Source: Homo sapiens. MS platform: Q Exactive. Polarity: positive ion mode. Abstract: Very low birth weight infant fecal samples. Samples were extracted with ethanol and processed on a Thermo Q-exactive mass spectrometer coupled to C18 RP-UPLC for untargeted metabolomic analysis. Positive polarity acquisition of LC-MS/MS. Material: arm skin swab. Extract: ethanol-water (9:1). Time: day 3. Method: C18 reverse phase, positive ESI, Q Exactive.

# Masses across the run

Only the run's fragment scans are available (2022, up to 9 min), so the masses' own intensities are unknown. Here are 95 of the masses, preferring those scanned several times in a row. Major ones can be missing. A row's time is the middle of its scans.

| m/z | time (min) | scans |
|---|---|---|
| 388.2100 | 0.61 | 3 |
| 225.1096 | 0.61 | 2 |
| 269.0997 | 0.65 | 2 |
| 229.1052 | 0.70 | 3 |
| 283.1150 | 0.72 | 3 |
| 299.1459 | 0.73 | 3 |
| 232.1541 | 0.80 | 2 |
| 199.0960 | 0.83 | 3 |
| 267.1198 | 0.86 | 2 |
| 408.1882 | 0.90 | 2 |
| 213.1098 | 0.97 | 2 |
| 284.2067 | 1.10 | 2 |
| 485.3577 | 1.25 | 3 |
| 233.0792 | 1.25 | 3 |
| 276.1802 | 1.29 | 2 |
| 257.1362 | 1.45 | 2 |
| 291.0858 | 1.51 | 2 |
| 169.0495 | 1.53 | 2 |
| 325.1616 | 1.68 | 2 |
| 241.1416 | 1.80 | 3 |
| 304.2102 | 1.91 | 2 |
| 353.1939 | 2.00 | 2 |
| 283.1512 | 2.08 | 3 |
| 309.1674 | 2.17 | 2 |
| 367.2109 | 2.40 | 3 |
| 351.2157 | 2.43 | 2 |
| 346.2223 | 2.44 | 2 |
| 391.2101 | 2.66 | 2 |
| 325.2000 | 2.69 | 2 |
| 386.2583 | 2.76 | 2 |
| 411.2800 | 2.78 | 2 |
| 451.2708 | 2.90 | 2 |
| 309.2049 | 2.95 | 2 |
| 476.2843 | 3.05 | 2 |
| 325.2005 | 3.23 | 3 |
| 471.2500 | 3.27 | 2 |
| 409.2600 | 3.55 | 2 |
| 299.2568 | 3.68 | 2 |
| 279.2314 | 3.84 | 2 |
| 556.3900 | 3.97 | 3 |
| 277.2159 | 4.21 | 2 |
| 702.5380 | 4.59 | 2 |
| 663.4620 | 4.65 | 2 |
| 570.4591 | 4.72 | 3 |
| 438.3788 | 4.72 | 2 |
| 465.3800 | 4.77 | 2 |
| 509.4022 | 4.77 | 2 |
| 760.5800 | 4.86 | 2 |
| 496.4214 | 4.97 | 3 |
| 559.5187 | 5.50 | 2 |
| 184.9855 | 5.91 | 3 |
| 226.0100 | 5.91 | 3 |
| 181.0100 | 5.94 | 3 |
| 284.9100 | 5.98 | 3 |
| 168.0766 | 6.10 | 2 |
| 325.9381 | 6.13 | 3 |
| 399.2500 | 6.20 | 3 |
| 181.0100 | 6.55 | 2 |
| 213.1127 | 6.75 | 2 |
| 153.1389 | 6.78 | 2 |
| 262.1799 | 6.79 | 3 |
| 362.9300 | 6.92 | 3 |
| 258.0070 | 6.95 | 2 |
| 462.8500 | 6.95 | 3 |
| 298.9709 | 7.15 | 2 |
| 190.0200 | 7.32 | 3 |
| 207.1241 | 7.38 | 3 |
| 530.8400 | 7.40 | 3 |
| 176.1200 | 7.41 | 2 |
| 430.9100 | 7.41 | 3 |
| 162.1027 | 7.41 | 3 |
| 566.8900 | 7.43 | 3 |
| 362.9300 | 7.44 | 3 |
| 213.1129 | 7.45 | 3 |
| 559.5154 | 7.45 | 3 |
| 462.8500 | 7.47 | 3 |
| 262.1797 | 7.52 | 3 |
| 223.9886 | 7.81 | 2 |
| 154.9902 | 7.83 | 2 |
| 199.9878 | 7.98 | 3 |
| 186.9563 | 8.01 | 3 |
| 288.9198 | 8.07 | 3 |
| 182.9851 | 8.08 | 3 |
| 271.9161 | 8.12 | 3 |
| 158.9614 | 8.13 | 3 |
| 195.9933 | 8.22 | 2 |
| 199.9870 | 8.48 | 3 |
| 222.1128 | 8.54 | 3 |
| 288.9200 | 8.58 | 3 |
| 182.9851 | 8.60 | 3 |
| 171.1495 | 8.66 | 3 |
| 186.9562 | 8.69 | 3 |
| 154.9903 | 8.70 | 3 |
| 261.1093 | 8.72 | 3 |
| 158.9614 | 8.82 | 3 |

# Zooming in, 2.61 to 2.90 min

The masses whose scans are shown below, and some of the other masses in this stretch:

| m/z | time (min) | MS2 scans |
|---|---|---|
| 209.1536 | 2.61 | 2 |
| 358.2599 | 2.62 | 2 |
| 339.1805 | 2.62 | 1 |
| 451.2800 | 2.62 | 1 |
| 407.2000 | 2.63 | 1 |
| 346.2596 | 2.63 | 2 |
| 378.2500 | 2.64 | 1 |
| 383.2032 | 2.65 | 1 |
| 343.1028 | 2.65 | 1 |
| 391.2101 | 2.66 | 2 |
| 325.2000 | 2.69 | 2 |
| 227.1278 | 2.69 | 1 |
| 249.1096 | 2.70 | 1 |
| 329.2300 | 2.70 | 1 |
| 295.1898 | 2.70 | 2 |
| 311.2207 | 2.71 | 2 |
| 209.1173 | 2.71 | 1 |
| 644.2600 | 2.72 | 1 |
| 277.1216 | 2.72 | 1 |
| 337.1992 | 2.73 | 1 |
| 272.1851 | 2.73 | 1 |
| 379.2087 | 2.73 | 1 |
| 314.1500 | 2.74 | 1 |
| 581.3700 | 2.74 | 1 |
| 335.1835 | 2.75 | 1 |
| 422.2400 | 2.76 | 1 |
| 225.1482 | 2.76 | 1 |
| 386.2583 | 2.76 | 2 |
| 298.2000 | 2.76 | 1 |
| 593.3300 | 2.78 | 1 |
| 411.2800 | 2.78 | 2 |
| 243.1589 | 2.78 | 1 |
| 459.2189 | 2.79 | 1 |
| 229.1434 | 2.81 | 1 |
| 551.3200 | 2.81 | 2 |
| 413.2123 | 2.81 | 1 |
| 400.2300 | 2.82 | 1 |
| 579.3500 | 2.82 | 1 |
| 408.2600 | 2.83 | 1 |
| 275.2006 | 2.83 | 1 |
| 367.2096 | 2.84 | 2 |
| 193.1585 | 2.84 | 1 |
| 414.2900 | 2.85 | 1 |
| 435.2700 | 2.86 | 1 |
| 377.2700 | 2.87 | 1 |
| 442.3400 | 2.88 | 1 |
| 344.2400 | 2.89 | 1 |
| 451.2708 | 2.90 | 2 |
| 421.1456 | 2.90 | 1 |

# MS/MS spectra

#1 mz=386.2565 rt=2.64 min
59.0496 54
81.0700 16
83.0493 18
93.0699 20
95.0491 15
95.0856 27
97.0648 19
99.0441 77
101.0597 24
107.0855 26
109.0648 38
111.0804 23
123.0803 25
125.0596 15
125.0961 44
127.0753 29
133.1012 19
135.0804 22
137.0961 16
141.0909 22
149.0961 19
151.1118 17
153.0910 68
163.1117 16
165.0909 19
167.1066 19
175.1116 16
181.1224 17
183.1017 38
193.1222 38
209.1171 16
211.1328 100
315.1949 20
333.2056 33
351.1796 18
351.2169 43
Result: Low-mass fragments fit 151.1118 C10H15O+, 149.0961 C10H13O+, 137.0961 C9H13O+, 135.0804 C9H11O+, 133.1012 C10H13+, 109.0648 C7H9O+, 107.0855 C8H11+, 101.0597 C5H9O2+, 99.0441 C5H7O2+, 97.0648 C6H9O+, 95.0856 C7H11+, 95.0491 C6H7O+, 93.0699 C7H9+, 83.0493 C5H7O+, 81.0700 C6H9+, 59.0496 C3H7O+. No confident formula. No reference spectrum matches.

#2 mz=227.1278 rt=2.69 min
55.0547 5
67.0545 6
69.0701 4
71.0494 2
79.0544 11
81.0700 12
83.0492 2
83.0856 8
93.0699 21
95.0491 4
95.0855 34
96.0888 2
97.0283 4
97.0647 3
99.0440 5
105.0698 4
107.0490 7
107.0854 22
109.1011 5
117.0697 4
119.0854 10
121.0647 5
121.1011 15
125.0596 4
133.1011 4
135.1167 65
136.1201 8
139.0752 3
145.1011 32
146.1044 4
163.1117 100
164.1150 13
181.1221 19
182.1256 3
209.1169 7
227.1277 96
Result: Level 3: related to the [M+H]+ ion of Dodecanedioic acid, O=C(O)CCCCCCCCCCC(=O)O, with -H4 (-4.0313 Da). So [M+H]+ of C12H18O4. The formula is firmer than the structure.
Annotated peaks:
  55.0547 C4H7+
  67.0545 C5H7+
  69.0701 C5H9+
  71.0494 C4H7O+
  79.0544 C6H7+
  81.0700 C6H9+
  83.0492 C5H7O+
  83.0856 C6H11+
  93.0699 C7H9+
  95.0491 C6H7O+
  95.0855 C7H11+
  97.0283 C5H5O2+
  97.0647 C6H9O+
  105.0698 C8H9+
  107.0490 C7H7O+
  107.0854 C8H11+
  109.1011 C8H13+
  117.0697 C9H9+
  119.0854 C9H11+
  121.0647 C8H9O+
  125.0596 C7H9O2+
  133.1011 C10H13+ (C2H6O4 lost)
  135.1167 C10H15+ (C2H4O4 lost)
  145.1011 C11H13+
  163.1117 C11H15O+ (CH2O2 + H2O lost)
  181.1221 C11H17O2+ (CH2O2 lost)
  209.1169 C12H17O3+ (H2O lost)
  227.1277 C12H19O4+ precursor

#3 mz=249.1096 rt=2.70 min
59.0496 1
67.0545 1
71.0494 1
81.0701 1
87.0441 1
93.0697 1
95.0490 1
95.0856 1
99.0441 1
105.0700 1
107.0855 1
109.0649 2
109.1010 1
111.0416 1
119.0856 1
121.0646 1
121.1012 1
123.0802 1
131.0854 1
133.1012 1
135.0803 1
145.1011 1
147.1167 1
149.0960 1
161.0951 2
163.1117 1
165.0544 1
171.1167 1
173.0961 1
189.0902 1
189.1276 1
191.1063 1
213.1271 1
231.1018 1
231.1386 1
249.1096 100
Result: Elutes with scan 2, and the two masses fit one molecule, C12H18O4, as [M+H]+ there and [M+Na]+ here. So this ion is probably C12H18NaO4+.
Annotated peaks:
  59.0496 C3H7O+
  67.0545 C5H7+
  71.0494 C4H7O+
  81.0701 C6H9+
  87.0441 C4H7O2+
  93.0697 C7H9+
  95.0490 C6H7O+
  95.0856 C7H11+
  99.0441 C5H7O2+
  105.0700 C8H9+
  107.0855 C8H11+
  109.0649 C7H9O+
  109.1010 C8H13+
  111.0416 C4H8NaO2+
  119.0856 C9H11+
  121.0646 C8H9O+
  131.0854 C10H11+
  133.1012 C10H13+
  135.0803 C9H11O+
  145.1011 C11H13+
  147.1167 C11H15+
  149.0960 C10H13O+
  163.1117 C11H15O+ (CH3NaO3 lost)
  165.0544 C9H9O3+
  173.0961 C12H13O+
  189.0902 C12H13O2+
  191.1063 C12H15O2+
  249.1096 C12H18NaO4+ precursor

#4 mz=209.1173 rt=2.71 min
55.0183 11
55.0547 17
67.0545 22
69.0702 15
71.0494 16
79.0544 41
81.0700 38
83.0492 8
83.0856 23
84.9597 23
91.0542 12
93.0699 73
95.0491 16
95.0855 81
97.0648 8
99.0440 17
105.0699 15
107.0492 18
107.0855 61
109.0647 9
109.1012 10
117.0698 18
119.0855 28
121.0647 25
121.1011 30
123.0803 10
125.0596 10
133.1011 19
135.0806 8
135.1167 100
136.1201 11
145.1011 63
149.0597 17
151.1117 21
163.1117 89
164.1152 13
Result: Appears at about the same time as scan 2, and together they fit one molecule, C12H18O4, as [M+H]+ there and [M+H-H2O]+ here. So this ion is probably C12H17O3+.
Annotated peaks:
  55.0183 C3H3O+
  55.0547 C4H7+
  67.0545 C5H7+
  69.0702 C5H9+
  71.0494 C4H7O+
  79.0544 C6H7+
  81.0700 C6H9+
  83.0492 C5H7O+
  91.0542 C7H7+
  93.0699 C7H9+
  95.0491 C6H7O+
  95.0855 C7H11+
  97.0648 C6H9O+
  105.0699 C8H9+
  107.0492 C7H7O+
  107.0855 C8H11+
  109.0647 C7H9O+
  109.1012 C8H13+
  117.0698 C9H9+ (C3H8O3 lost)
  119.0855 C9H11+ (C3H6O3 lost)
  121.0647 C8H9O+ (C4H8O2 lost)
  125.0596 C7H9O2+ (C5H8O lost)
  135.0806 C9H11O+ (C3H6O2 lost)
  135.1167 C10H15+ (C2H2O3 lost)
  145.1011 C11H13+ (CH2O2 + H2O lost)
  149.0597 C9H9O2+ (C3H8O lost)
  163.1117 C11H15O+ (CH2O2 lost)

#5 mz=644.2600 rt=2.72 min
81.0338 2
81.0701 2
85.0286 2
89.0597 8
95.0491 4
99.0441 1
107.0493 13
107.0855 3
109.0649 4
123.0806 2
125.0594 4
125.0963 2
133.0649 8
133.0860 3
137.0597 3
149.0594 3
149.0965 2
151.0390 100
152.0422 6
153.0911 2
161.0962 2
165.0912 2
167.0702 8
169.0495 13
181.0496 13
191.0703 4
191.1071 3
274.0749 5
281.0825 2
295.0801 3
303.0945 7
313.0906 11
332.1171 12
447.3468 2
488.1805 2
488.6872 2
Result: Low-mass fragments fit 107.0493 C7H7O+, 89.0597 C4H9O2+. No confident formula. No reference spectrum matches.

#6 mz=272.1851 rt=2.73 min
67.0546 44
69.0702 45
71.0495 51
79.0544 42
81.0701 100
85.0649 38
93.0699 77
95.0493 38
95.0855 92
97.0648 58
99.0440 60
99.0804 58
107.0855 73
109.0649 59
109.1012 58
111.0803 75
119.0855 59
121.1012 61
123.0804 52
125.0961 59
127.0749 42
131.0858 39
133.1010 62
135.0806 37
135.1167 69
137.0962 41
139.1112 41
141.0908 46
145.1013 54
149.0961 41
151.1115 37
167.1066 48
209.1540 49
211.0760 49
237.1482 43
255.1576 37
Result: Ion formula C14H26NO4+; adduct and structure open. (p = 0.99).
Annotated peaks:
  67.0546 C5H7+
  69.0702 C5H9+
  71.0495 C4H7O+
  79.0544 C6H7+
  81.0701 C6H9+
  85.0649 C5H9O+
  93.0699 C7H9+
  95.0493 C6H7O+
  95.0855 C7H11+
  97.0648 C6H9O+
  99.0440 C5H7O2+
  99.0804 C6H11O+
  107.0855 C8H11+
  109.0649 C7H9O+
  109.1012 C8H13+
  111.0803 C7H11O+
  119.0855 C9H11+
  127.0749 C7H11O2+
  131.0858 C10H11+
  133.1010 C10H13+
  135.0806 C9H11O+
  135.1167 C10H15+
  137.0962 C9H13O+
  139.1112 C9H15O+
  141.0908 C8H13O2+
  145.1013 C11H13+
  149.0961 C10H13O+
  151.1115 C10H15O+
  167.1066 C10H15O2+
  209.1540 C13H21O2+ (CH5NO2 lost)
  237.1482 C14H21O3+ (H2O + NH3 lost)

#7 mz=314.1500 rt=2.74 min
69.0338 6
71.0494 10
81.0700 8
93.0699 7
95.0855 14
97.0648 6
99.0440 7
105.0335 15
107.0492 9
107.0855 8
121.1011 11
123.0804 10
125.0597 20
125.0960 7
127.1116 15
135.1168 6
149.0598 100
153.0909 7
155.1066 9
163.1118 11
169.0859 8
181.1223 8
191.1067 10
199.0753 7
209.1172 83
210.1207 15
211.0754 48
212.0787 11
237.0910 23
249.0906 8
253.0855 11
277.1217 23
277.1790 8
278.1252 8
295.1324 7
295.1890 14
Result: Formula candidates: C17H20N3O3+, score 0.59. If right, neutral C17H19N3O3, [M+H]+. Assuming C17H20N3O3+: fragments: 253.0855 C16H13O3+, 237.0910 C16H13O2+, 211.0754 C14H11O2+, 209.1172 C12H17O3+, 199.0753 C13H11O2+, 191.1067 C12H15O2+, 181.1223 C11H17O2+, 169.0859 C9H13O3+, 163.1118 C11H15O+, 155.1066 C9H15O2+, 153.0909 C9H13O2+, 149.0598 C9H9O2+, 135.1168 C10H15+, 127.1116 C8H15O+, 125.0597 C7H9O2+, 107.0855 C8H11+, 107.0492 C7H7O+, 105.0335 C7H5O+, 99.0440 C5H7O2+, 97.0648 C6H9O+, 95.0855 C7H11+, 93.0699 C7H9+, 81.0700 C6H9+, 71.0494 C4H7O+, 69.0338 C4H5O+. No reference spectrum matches.

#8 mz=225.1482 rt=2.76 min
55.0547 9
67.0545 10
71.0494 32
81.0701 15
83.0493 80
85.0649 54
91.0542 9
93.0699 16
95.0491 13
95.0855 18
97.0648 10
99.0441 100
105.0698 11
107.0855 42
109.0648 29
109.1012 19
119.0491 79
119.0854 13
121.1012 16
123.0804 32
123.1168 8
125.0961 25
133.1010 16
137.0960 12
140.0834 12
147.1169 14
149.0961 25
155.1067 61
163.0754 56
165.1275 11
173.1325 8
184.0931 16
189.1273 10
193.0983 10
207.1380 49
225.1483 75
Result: Ion formula C13H21O3+; adduct and structure open. (p = 1.00).
Annotated peaks:
  55.0547 C4H7+
  67.0545 C5H7+
  71.0494 C4H7O+
  81.0701 C6H9+
  83.0493 C5H7O+
  85.0649 C5H9O+
  91.0542 C7H7+
  93.0699 C7H9+
  95.0491 C6H7O+
  95.0855 C7H11+
  97.0648 C6H9O+
  99.0441 C5H7O2+
  105.0698 C8H9+
  107.0855 C8H11+
  109.0648 C7H9O+
  109.1012 C8H13+
  119.0491 C8H7O+
  119.0854 C9H11+
  123.1168 C9H15+
  133.1010 C10H13+ (C3H8O3 lost)
  137.0960 C9H13O+ (C4H8O2 lost)
  147.1169 C11H15+ (C2H6O3 lost)
  149.0961 C10H13O+ (C3H8O2 lost)
  155.1067 C9H15O2+ (C4H6O lost)
  163.0754 C10H11O2+
  165.1275 C11H17O+ (C2H4O2 lost)
  189.1273 C13H17O+ (2 H2O lost)
  207.1380 C13H19O2+ (H2O lost)
  225.1483 C13H21O3+ precursor

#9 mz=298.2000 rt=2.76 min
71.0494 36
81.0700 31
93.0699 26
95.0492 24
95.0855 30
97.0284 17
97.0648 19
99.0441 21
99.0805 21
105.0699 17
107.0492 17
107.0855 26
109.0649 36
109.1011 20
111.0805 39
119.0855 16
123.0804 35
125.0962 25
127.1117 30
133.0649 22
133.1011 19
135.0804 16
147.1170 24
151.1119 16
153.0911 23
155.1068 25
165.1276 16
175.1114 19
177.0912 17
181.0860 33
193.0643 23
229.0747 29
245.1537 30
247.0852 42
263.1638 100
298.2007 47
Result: Best ion formula, uncertain: C16H28NO4+. (p = 0.80).
Annotated peaks:
  71.0494 C4H7O+
  81.0700 C6H9+
  93.0699 C7H9+
  95.0492 C6H7O+
  95.0855 C7H11+
  97.0284 C5H5O2+
  97.0648 C6H9O+
  99.0441 C5H7O2+
  99.0805 C6H11O+
  105.0699 C8H9+
  107.0492 C7H7O+
  107.0855 C8H11+
  109.0649 C7H9O+
  109.1011 C8H13+
  111.0805 C7H11O+
  119.0855 C9H11+
  127.1117 C8H15O+
  133.0649 C9H9O+
  133.1011 C10H13+
  135.0804 C9H11O+
  147.1170 C11H15+
  151.1119 C10H15O+
  153.0911 C9H13O2+
  155.1068 C9H15O2+
  165.1276 C11H17O+
  181.0860 C10H13O3+
  245.1537 C16H21O2+ (2 H2O + NH3 lost)
  263.1638 C16H23O3+ (H2O + NH3 lost)
  298.2007 C16H28NO4+ precursor

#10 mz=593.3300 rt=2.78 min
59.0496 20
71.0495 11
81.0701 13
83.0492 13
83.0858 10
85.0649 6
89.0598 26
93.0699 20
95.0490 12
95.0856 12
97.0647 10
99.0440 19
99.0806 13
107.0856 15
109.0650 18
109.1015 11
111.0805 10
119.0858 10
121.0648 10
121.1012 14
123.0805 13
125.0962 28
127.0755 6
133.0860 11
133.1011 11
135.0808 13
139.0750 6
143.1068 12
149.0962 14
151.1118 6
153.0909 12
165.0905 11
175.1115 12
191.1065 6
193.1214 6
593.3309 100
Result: Likely formula C33H44N4O6 ([M+H]+, ion C33H45N4O6+). A better scan would help confirm this. (p = 0.82).
Annotated peaks:
  59.0496 C3H7O+
  71.0495 C4H7O+
  81.0701 C6H9+
  83.0492 C5H7O+
  83.0858 C6H11+
  85.0649 C5H9O+
  93.0699 C7H9+
  95.0490 C6H7O+
  95.0856 C7H11+
  97.0647 C6H9O+
  99.0440 C5H7O2+
  99.0806 C6H11O+
  107.0856 C8H11+
  109.0650 C7H9O+
  109.1015 C8H13+
  111.0805 C7H11O+
  119.0858 C9H11+
  121.0648 C8H9O+
  127.0755 C7H11O2+
  133.1011 C10H13+
  135.0808 C9H11O+
  139.0750 C8H11O2+
  143.1068 C8H15O2+
  149.0962 C10H13O+
  151.1118 C10H15O+
  153.0909 C9H13O2+
  165.0905 C10H13O2+
  175.1115 C12H15O+
  191.1065 C12H15O2+
  193.1214 C12H17O2+
  593.3309 C33H45N4O6+ precursor
Candidates for C33H44N4O6 [M+H]+, with the chance of each:
  Urobilinogen, CCC1=C(C)C(Cc2[nH]c(Cc3[nH]c(CC4NC(=O)C(C)=C4CC)c(C)c3CCC(=O)O)c(CCC(=O)O)c2C)NC1=O (0.43)
  CCC=C(C)C(CC1=NC(=Cc2[nH]c(CC3NC(=O)C(C)=C3CC)c(C)c2CCC(=O)O)C(CCC(=O)O)=C1C)NC=O (0.07)
  CCC1=C(C)C(Cc2[nH]c(Cc3[nH]c(CC4NC(=O)C(CC)=C4C)c(C)c3CCC(=O)O)c(CCC(=O)O)c2C)NC1=O (0.04)
  something else (0.46)

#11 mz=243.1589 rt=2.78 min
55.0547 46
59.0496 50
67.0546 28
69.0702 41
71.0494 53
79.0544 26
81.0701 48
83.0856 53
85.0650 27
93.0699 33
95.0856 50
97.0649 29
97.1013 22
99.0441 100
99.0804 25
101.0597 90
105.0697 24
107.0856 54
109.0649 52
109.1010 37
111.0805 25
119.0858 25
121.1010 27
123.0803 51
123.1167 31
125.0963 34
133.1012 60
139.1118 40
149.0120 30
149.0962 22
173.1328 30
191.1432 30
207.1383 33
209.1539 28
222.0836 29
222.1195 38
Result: Ion formula C13H23O4+; adduct and structure open. (p = 1.00).
Annotated peaks:
  55.0547 C4H7+
  59.0496 C3H7O+
  67.0546 C5H7+
  69.0702 C5H9+
  71.0494 C4H7O+
  79.0544 C6H7+
  81.0701 C6H9+
  83.0856 C6H11+
  85.0650 C5H9O+
  93.0699 C7H9+
  95.0856 C7H11+
  97.0649 C6H9O+
  97.1013 C7H13+
  99.0441 C5H7O2+
  99.0804 C6H11O+
  101.0597 C5H9O2+
  105.0697 C8H9+
  107.0856 C8H11+
  109.0649 C7H9O+
  109.1010 C8H13+
  111.0805 C7H11O+
  119.0858 C9H11+
  123.1167 C9H15+
  133.1012 C10H13+
  139.1118 C9H15O+
  149.0962 C10H13O+
  207.1383 C13H19O2+ (2 H2O lost)

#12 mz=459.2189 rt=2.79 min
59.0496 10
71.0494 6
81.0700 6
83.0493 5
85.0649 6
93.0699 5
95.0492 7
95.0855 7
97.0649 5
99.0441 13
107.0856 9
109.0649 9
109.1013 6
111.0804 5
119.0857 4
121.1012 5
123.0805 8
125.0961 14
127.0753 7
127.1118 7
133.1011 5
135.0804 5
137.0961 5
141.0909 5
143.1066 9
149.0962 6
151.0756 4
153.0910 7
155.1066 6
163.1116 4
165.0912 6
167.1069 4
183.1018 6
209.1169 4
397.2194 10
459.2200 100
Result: Low-mass fragments fit 149.0962 C10H13O+, 137.0961 C9H13O+, 133.1011 C10H13+, 127.1118 C8H15O+, 119.0857 C9H11+, 111.0804 C7H11O+, 109.1013 C8H13+, 109.0649 C7H9O+, 107.0856 C8H11+, 99.0441 C5H7O2+, 97.0649 C6H9O+, 95.0855 C7H11+, 95.0492 C6H7O+, 93.0699 C7H9+, 85.0649 C5H9O+, 83.0493 C5H7O+, 81.0700 C6H9+, 71.0494 C4H7O+, 59.0496 C3H7O+. Formula candidates: C17H35N2O12+, score 0.41. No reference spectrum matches.

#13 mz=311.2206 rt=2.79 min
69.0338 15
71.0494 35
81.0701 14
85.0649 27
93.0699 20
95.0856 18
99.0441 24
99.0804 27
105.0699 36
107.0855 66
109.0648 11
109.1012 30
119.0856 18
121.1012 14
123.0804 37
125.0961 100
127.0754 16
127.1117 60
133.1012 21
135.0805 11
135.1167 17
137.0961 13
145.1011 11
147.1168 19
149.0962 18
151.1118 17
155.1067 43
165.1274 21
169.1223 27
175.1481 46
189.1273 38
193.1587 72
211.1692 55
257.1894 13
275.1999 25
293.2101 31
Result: Ion formula C18H31O4+; adduct and structure open. (p = 1.00).
Annotated peaks:
  69.0338 C4H5O+
  71.0494 C4H7O+
  81.0701 C6H9+
  85.0649 C5H9O+
  93.0699 C7H9+
  95.0856 C7H11+
  99.0441 C5H7O2+
  99.0804 C6H11O+
  105.0699 C8H9+
  107.0855 C8H11+
  109.0648 C7H9O+
  109.1012 C8H13+
  119.0856 C9H11+
  127.0754 C7H11O2+
  127.1117 C8H15O+
  133.1012 C10H13+
  135.0805 C9H11O+
  135.1167 C10H15+
  137.0961 C9H13O+
  145.1011 C11H13+
  147.1168 C11H15+
  149.0962 C10H13O+
  151.1118 C10H15O+
  155.1067 C9H15O2+
  165.1274 C11H17O+
  169.1223 C10H17O2+
  175.1481 C13H19+
  193.1587 C13H21O+
  211.1692 C13H23O2+
  257.1894 C18H25O+ (3 H2O lost)
  275.1999 C18H27O2+ (2 H2O lost)
  293.2101 C18H29O3+ (H2O lost)

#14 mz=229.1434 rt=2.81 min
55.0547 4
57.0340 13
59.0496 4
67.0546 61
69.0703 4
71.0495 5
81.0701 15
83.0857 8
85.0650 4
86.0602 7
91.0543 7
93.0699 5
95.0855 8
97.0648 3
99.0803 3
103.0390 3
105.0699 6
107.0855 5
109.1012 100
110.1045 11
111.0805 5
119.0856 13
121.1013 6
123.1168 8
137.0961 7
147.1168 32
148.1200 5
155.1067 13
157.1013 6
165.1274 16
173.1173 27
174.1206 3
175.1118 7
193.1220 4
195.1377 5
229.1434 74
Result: Ion formula C12H21O4+; adduct and structure open. (p = 1.00).
Annotated peaks:
  55.0547 C4H7+
  57.0340 C3H5O+
  59.0496 C3H7O+
  67.0546 C5H7+
  71.0495 C4H7O+
  81.0701 C6H9+
  83.0857 C6H11+
  85.0650 C5H9O+
  91.0543 C7H7+
  93.0699 C7H9+
  95.0855 C7H11+
  105.0699 C8H9+
  107.0855 C8H11+
  109.1012 C8H13+
  111.0805 C7H11O+
  119.0856 C9H11+
  123.1168 C9H15+
  137.0961 C9H13O+ (C3H8O3 lost)
  147.1168 C11H15+
  155.1067 C9H15O2+ (C3H6O2 lost)
  157.1013 C12H13+
  165.1274 C11H17O+ (CH2O2 + H2O lost)
  173.1173 C9H17O3+ (C3H4O lost)
  175.1118 C12H15O+ (3 H2O lost)
  193.1220 C12H17O2+ (2 H2O lost)
  229.1434 C12H21O4+ precursor

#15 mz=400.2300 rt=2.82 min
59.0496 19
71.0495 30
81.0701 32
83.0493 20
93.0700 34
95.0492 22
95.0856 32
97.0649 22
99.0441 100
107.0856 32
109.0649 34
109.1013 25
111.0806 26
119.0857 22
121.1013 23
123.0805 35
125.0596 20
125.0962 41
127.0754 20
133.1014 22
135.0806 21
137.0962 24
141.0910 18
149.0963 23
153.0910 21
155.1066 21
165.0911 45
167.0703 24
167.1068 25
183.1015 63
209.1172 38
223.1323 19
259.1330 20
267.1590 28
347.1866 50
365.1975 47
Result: Likely formula C20H30O7 ([M+NH4]+, ion C20H34NO7+). (p = 0.92).
Annotated peaks:
  59.0496 C3H7O+
  71.0495 C4H7O+
  81.0701 C6H9+
  83.0493 C5H7O+
  93.0700 C7H9+
  95.0492 C6H7O+
  95.0856 C7H11+
  97.0649 C6H9O+
  99.0441 C5H7O2+
  107.0856 C8H11+
  109.0649 C7H9O+
  109.1013 C8H13+
  111.0806 C7H11O+
  119.0857 C9H11+
  125.0596 C7H9O2+
  127.0754 C7H11O2+
  133.1014 C10H13+
  135.0806 C9H11O+
  137.0962 C9H13O+
  141.0910 C8H13O2+
  149.0963 C10H13O+
  153.0910 C9H13O2+
  155.1066 C9H15O2+
  165.0911 C10H13O2+
  167.0703 C9H11O3+
  167.1068 C10H15O2+
  183.1015 C10H15O3+
  209.1172 C12H17O3+
  223.1323 C13H19O3+
  267.1590 C15H23O4+
  347.1866 C20H27O5+ (2 H2O + NH3 lost)
  365.1975 C20H29O6+ (H2O + NH3 lost)

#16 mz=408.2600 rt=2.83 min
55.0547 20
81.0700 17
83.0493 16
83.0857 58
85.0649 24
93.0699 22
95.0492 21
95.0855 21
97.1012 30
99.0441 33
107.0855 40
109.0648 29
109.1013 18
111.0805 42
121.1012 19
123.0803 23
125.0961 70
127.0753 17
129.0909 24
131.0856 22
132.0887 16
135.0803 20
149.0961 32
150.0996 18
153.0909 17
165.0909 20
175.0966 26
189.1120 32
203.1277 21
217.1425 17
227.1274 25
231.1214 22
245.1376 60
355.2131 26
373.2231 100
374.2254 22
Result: Likely formula C19H34O8 ([M+NH4]+, ion C19H38NO8+). (p = 0.96).
Annotated peaks:
  55.0547 C4H7+
  81.0700 C6H9+
  83.0493 C5H7O+
  83.0857 C6H11+
  85.0649 C5H9O+
  93.0699 C7H9+
  95.0492 C6H7O+
  95.0855 C7H11+
  97.1012 C7H13+
  99.0441 C5H7O2+
  107.0855 C8H11+
  109.0648 C7H9O+
  109.1013 C8H13+
  111.0805 C7H11O+
  127.0753 C7H11O2+
  129.0909 C7H13O2+
  131.0856 C10H11+
  135.0803 C9H11O+
  149.0961 C10H13O+
  153.0909 C9H13O2+
  165.0909 C10H13O2+
  175.0966 C8H15O4+
  189.1120 C9H17O4+
  203.1277 C10H19O4+
  217.1425 C11H21O4+
  245.1376 C12H21O5+
  355.2131 C19H31O6+ (2 H2O + NH3 lost)
  373.2231 C19H33O7+ (H2O + NH3 lost)

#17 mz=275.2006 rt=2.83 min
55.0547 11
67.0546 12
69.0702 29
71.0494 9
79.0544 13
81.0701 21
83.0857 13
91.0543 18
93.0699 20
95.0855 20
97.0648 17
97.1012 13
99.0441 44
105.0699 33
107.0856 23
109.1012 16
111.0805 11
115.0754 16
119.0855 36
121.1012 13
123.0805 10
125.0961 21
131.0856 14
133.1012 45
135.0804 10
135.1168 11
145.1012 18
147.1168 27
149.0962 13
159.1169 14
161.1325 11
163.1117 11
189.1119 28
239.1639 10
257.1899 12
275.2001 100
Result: Ion formula C18H27O2+; adduct and structure open. (p = 1.00). Likely class: Fatty Acyls.
Annotated peaks:
  55.0547 C4H7+
  67.0546 C5H7+
  69.0702 C5H9+
  71.0494 C4H7O+
  79.0544 C6H7+
  81.0701 C6H9+
  83.0857 C6H11+
  91.0543 C7H7+
  93.0699 C7H9+
  95.0855 C7H11+
  97.0648 C6H9O+
  97.1012 C7H13+
  99.0441 C5H7O2+
  105.0699 C8H9+
  107.0856 C8H11+
  109.1012 C8H13+
  111.0805 C7H11O+
  115.0754 C6H11O2+
  119.0855 C9H11+
  131.0856 C10H11+
  133.1012 C10H13+
  135.0804 C9H11O+
  135.1168 C10H15+
  145.1012 C11H13+
  147.1168 C11H15+
  149.0962 C10H13O+
  159.1169 C12H15+
  161.1325 C12H17+
  163.1117 C11H15O+
  257.1899 C18H25O+ (H2O lost)
  275.2001 C18H27O2+ precursor

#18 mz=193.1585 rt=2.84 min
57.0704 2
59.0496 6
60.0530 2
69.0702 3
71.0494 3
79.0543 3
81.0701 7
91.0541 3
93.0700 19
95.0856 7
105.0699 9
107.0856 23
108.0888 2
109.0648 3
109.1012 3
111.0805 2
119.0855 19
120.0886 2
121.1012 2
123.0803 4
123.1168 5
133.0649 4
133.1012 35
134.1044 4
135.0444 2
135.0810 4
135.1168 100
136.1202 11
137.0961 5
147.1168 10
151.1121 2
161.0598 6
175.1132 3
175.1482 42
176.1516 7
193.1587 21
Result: Ion formula C13H21O+; adduct and structure open. (p = 1.00).
Annotated peaks:
  59.0496 C3H7O+
  81.0701 C6H9+
  93.0700 C7H9+
  95.0856 C7H11+ (C6H10O lost)
  105.0699 C8H9+ (C5H12O lost)
  107.0856 C8H11+ (C5H10O lost)
  119.0855 C9H11+ (C4H10O lost)
  123.1168 C9H15+ (C4H6O lost)
  133.1012 C10H13+ (C3H8O lost)
  135.1168 C10H15+ (C3H6O lost)
  137.0961 C9H13O+ (C4H8 lost)
  147.1168 C11H15+ (C2H6O lost)
  175.1482 C13H19+ (H2O lost)
  193.1587 C13H21O+ precursor

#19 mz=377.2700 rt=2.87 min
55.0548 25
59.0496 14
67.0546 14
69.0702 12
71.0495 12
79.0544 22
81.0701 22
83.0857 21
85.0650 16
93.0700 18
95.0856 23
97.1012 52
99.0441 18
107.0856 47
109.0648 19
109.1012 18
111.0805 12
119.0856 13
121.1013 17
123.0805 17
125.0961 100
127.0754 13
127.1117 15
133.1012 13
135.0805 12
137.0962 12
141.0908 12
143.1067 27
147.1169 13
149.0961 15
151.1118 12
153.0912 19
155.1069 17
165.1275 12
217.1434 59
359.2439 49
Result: Best ion formula, uncertain: C23H37O4+. A better scan would help confirm this. (p = 0.88).
Annotated peaks:
  55.0548 C4H7+
  59.0496 C3H7O+
  67.0546 C5H7+
  69.0702 C5H9+
  71.0495 C4H7O+
  79.0544 C6H7+
  81.0701 C6H9+
  83.0857 C6H11+
  85.0650 C5H9O+
  93.0700 C7H9+
  95.0856 C7H11+
  97.1012 C7H13+
  99.0441 C5H7O2+
  107.0856 C8H11+
  109.0648 C7H9O+
  109.1012 C8H13+
  111.0805 C7H11O+
  119.0856 C9H11+
  127.0754 C7H11O2+
  127.1117 C8H15O+
  133.1012 C10H13+
  135.0805 C9H11O+
  137.0962 C9H13O+
  141.0908 C8H13O2+
  143.1067 C8H15O2+
  147.1169 C11H15+
  149.0961 C10H13O+
  151.1118 C10H15O+
  153.0912 C9H13O2+
  155.1069 C9H15O2+
  165.1275 C11H17O+
  217.1434 C11H21O4+

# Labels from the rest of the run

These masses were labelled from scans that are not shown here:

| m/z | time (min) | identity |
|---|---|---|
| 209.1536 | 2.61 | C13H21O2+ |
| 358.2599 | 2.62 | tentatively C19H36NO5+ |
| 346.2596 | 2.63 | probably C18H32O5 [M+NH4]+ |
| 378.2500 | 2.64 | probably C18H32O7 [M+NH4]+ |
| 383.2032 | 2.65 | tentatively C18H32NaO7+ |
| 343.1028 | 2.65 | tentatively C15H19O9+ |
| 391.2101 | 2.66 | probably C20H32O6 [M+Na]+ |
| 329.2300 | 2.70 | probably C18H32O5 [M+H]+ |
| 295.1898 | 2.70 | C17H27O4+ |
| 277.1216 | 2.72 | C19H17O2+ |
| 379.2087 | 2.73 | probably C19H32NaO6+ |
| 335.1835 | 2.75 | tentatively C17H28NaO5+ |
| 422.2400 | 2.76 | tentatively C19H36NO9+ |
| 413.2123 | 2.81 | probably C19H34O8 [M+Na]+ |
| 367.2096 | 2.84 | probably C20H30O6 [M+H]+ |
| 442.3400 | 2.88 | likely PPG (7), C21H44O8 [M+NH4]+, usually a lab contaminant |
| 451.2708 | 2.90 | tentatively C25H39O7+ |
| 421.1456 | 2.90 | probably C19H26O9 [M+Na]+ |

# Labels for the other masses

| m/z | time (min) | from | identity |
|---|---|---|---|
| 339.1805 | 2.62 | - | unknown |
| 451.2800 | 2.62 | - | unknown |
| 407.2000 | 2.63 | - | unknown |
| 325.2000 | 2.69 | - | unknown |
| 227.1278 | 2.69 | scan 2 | probably C12H18O4 [M+H]+ |
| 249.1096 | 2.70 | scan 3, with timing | probably [M+Na]+ of the molecule that gives 227.1278 (C12H18O4) |
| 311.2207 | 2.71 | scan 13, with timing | probably [M+H-H2O]+ of the molecule that gives 329.2300 (C18H32O5) |
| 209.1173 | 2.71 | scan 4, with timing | probably [M+H-H2O]+ of the molecule that gives 227.1278 (C12H18O4) |
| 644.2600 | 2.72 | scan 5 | unknown |
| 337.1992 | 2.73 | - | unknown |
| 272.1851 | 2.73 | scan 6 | C14H26NO4+ |
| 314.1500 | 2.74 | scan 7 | unknown |
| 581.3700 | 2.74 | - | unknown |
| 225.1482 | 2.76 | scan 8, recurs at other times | C13H21O3+ (perhaps background, or a peak's tail) |
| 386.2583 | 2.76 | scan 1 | unknown |
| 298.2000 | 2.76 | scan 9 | tentatively C16H28NO4+ |
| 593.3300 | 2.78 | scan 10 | probably C33H44N4O6 [M+H]+ |
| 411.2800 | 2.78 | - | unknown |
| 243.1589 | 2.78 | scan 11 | C13H23O4+ |
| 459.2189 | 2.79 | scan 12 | unknown |
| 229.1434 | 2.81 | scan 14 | C12H21O4+ |
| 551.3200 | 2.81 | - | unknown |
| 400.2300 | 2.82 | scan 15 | probably C20H30O7 [M+NH4]+ |
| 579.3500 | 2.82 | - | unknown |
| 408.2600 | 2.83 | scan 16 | probably C19H34O8 [M+NH4]+ |
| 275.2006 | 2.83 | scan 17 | C18H27O2+ |
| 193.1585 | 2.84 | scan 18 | C13H21O+ |
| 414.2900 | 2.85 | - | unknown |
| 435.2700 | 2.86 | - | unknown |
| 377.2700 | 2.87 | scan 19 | tentatively C23H37O4+ |
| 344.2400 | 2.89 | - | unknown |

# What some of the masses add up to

- At 2.69 min, 3 masses probably come from one molecule, C12H18O4: 227.1278 [M+H]+, 249.1096 [M+Na]+ and 209.1173 [M+H-H2O]+.
- At 2.70 min, 2 masses probably come from one molecule, C18H32O5: 329.2300 [M+H]+ and 311.2207 [M+H-H2O]+.